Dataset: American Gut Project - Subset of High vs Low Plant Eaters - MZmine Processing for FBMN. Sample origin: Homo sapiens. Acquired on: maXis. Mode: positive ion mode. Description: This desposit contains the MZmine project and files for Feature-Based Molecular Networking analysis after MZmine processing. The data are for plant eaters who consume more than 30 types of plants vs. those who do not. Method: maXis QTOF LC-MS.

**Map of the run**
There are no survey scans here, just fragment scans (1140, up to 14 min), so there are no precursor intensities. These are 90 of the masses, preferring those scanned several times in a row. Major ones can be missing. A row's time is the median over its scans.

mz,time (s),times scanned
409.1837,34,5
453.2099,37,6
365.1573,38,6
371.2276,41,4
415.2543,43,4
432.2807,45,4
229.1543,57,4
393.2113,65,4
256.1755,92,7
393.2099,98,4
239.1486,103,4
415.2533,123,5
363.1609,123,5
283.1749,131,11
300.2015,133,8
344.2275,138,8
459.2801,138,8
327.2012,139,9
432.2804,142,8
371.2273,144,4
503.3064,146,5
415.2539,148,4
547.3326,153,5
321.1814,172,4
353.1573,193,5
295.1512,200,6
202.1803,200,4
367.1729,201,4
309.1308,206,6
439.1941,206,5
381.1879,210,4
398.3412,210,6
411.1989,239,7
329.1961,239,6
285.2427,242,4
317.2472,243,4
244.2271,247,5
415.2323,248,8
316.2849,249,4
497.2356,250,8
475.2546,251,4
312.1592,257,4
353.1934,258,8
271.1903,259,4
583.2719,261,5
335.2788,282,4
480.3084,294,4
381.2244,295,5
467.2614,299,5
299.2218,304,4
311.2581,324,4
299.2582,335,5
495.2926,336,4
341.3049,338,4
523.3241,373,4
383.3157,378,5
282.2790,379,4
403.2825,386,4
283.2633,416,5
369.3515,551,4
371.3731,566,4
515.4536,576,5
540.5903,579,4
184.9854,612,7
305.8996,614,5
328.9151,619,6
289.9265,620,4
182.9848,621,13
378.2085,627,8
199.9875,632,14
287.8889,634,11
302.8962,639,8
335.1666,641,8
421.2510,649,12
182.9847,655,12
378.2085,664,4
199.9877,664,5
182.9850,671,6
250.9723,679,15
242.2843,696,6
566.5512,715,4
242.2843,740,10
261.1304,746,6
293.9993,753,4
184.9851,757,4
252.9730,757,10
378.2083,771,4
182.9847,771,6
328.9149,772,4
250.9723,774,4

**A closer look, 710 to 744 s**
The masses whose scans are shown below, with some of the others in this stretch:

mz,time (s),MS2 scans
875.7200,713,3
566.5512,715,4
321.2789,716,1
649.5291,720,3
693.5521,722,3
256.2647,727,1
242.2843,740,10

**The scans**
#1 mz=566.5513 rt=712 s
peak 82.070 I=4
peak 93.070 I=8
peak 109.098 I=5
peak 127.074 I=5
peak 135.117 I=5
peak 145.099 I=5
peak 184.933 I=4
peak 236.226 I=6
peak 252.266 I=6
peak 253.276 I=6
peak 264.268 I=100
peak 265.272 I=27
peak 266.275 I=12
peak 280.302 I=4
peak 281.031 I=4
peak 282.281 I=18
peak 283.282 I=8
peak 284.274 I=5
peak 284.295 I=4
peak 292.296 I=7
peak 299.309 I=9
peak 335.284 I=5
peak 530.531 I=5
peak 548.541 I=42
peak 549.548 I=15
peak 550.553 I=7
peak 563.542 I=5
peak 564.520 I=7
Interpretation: C36H72NO3+; most likely C36H71NO3 as [M+H]+. No structure assigned. A better scan would help confirm this.
Peak assignments:
- m/z 284.295 C18H38NO+
- m/z 264.268 C18H34N+
- m/z 252.266 C17H34N+
- m/z 145.099 C11H13+
- m/z 127.074 C7H11O2+
- m/z 93.070 C7H9+

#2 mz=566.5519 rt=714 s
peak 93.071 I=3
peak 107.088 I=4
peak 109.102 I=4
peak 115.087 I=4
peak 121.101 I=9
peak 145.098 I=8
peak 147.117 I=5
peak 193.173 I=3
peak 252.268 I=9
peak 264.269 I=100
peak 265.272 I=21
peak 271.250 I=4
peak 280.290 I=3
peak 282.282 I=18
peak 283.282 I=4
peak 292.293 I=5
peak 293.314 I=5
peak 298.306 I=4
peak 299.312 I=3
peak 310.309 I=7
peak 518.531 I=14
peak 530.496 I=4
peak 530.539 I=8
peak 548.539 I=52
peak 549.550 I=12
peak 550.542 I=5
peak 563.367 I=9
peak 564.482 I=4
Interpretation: C36H72NO3+; most likely C36H71NO3 as [M+H]+. No structure assigned. A better scan would help confirm this.
Peak assignments:
- m/z 548.539 C36H70NO2+ (H2O lost)
- m/z 310.309 C20H40NO+
- m/z 264.269 C18H34N+
- m/z 252.268 C17H34N+
- m/z 121.101 C9H13+
- m/z 109.102 C8H13+

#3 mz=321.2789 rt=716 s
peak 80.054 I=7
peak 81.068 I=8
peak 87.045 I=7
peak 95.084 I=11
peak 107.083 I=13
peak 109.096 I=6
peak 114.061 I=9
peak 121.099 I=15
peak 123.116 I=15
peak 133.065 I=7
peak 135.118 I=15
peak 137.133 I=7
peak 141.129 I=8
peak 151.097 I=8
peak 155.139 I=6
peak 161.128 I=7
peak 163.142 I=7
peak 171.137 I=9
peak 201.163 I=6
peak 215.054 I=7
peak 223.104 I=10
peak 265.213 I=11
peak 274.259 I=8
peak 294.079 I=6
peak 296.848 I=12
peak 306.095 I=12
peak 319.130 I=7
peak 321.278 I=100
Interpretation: The ion is C21H37O2+.

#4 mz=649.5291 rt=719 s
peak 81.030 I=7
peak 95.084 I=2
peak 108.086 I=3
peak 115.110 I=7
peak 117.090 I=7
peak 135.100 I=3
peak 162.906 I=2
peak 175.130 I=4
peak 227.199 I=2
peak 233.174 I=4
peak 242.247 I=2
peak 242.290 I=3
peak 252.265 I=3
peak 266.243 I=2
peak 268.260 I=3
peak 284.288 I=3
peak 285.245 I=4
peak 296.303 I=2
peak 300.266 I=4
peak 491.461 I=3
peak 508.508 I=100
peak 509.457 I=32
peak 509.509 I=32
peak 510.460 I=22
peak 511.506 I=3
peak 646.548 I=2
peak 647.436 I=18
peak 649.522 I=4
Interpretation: Tentatively the lipid PE-Cer 33:0;O2 (C35H73N2O6P, [M+H]+).

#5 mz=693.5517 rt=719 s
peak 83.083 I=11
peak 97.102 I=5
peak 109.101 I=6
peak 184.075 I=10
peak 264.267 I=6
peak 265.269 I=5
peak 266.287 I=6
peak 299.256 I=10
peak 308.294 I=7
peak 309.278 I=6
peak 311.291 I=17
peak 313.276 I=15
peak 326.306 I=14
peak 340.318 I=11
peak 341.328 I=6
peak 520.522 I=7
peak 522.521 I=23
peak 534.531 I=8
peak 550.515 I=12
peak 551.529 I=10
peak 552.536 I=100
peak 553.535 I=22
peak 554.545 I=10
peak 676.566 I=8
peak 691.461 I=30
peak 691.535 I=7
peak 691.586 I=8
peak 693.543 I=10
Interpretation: Best ion formula, uncertain: C37H78N2O7P+.
Peak assignments:
- m/z 693.543 precursor
- m/z 554.545 C35H72NO3+
- m/z 550.515 C35H68NO3+
- m/z 522.521 C34H68NO2+
- m/z 340.318 C21H42NO2+
- m/z 309.278 C20H37O2+
- m/z 308.294 C20H38NO+
- m/z 299.256 C18H35O3+
- m/z 264.267 C18H34N+
- m/z 184.075 C12H10NO+
- m/z 109.101 C8H13+

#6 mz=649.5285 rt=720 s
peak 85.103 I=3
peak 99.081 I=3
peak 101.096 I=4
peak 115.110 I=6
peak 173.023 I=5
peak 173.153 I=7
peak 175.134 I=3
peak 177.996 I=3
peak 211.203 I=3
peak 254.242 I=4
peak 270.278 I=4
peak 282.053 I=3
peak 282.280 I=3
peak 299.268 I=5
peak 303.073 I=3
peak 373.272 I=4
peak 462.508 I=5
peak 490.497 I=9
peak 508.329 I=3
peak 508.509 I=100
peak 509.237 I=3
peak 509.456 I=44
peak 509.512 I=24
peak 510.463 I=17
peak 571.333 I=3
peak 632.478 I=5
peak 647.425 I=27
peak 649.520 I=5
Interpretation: Likely the lipid PE-Cer 33:0;O2 (C35H73N2O6P, [M+H]+).

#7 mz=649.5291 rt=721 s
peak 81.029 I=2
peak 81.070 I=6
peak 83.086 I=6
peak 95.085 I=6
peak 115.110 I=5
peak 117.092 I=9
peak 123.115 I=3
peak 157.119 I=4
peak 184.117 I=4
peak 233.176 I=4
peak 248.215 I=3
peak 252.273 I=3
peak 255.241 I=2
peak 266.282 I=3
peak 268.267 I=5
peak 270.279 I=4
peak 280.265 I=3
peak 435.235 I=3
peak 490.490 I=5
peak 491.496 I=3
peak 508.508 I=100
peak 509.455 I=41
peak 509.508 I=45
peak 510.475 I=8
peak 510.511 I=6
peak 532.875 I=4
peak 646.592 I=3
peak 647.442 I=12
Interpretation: Tentatively the lipid PE-Cer 33:0;O2 (C35H73N2O6P, [M+H]+).
Peak assignments:
- m/z 508.508 C33H66NO2+
- m/z 95.085 C7H11+
- m/z 81.070 C6H9+

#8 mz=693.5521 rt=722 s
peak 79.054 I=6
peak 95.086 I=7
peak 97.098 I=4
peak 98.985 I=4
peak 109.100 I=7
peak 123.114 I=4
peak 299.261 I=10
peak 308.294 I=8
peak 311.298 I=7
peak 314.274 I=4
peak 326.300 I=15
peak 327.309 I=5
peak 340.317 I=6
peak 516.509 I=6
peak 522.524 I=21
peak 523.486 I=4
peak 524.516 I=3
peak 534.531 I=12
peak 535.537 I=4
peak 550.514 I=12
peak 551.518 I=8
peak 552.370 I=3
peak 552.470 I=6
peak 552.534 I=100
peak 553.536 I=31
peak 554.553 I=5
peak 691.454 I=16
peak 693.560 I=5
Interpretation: Best ion formula, uncertain: C37H78N2O7P+.
Peak assignments:
- m/z 552.534 C35H70NO3+
- m/z 552.470 C30H67NO5P+
- m/z 550.514 C35H68NO3+
- m/z 522.524 C34H68NO2+
- m/z 516.509 C35H66NO+
- m/z 308.294 C20H38NO+
- m/z 109.100 C8H13+
- m/z 95.086 C7H11+
- m/z 79.054 C6H7+

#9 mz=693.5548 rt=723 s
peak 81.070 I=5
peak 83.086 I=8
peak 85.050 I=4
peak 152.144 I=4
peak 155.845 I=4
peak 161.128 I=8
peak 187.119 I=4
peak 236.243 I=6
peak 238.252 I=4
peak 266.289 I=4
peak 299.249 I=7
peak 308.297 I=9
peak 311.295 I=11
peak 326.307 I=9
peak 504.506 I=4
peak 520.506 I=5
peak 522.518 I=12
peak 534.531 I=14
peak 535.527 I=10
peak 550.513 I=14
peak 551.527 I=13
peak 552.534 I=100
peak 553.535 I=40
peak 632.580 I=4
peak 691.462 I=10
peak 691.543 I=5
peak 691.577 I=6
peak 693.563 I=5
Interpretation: Tentatively the lipid PE-Cer 35:0;O3 (C37H77N2O7P, [M+H]+).
Peak assignments:
- m/z 552.534 C35H70NO3+
- m/z 520.506 C34H66NO2+
- m/z 311.295 C20H39O2+
- m/z 161.128 C7H17N2O2+
- m/z 83.086 C6H11+
- m/z 81.070 C6H9+

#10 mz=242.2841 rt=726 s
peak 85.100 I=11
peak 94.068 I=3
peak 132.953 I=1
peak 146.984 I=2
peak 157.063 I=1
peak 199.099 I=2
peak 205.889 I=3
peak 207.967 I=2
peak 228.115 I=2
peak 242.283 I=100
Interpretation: The ion is C16H36N+.

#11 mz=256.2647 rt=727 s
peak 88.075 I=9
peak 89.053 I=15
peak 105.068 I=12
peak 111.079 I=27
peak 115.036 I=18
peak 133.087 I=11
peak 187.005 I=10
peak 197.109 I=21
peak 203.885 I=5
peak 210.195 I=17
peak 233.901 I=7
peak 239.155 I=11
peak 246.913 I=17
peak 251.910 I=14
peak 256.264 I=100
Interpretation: Best ion formula, uncertain: C16H34NO+. A better scan would help confirm this.

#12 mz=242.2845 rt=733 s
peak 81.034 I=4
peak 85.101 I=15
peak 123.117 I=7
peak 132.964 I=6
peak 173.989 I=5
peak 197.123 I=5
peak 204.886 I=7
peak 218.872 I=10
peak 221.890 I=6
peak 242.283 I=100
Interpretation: The ion is C16H36N+.

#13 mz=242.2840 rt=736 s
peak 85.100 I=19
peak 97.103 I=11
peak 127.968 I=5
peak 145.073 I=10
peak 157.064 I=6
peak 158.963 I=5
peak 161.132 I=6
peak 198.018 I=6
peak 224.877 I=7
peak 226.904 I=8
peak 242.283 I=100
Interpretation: The ion is C16H36N+.

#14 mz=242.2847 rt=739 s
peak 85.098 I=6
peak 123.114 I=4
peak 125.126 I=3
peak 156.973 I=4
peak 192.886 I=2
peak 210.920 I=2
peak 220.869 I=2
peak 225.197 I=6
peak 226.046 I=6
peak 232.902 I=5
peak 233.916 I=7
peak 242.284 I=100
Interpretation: Best ion formula, uncertain: C16H36N+.

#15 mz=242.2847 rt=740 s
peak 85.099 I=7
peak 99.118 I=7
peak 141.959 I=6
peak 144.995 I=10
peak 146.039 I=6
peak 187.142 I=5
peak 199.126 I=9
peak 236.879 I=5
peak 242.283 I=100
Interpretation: Best ion formula, uncertain: C16H36N+.

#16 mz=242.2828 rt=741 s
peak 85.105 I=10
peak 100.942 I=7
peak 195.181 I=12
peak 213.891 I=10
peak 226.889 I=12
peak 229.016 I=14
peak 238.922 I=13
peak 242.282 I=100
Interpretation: The ion is C16H36N+. A better scan would help confirm this.

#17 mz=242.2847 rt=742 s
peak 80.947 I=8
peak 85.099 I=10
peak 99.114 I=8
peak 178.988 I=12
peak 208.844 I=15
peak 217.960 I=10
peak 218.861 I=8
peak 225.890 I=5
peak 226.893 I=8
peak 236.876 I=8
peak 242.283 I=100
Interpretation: Best ion formula, uncertain: C16H36N+.

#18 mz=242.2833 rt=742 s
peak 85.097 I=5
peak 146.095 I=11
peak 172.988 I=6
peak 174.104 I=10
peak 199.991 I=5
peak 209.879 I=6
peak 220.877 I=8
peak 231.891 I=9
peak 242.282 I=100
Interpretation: Best ion formula, uncertain: C16H36N+.

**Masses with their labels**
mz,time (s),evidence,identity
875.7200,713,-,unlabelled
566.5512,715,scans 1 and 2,probably C36H71NO3 [M+H]+
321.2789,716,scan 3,probably C21H37O2+
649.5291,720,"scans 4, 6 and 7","likely PE-Cer 33:0;O2, C35H73N2O6P [M+H]+"
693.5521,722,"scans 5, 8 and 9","tentatively PE-Cer 35:0;O3, C37H77N2O7P [M+H]+"
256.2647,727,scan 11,tentatively C16H34NO+
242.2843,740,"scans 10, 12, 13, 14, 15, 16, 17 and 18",probably C16H36N+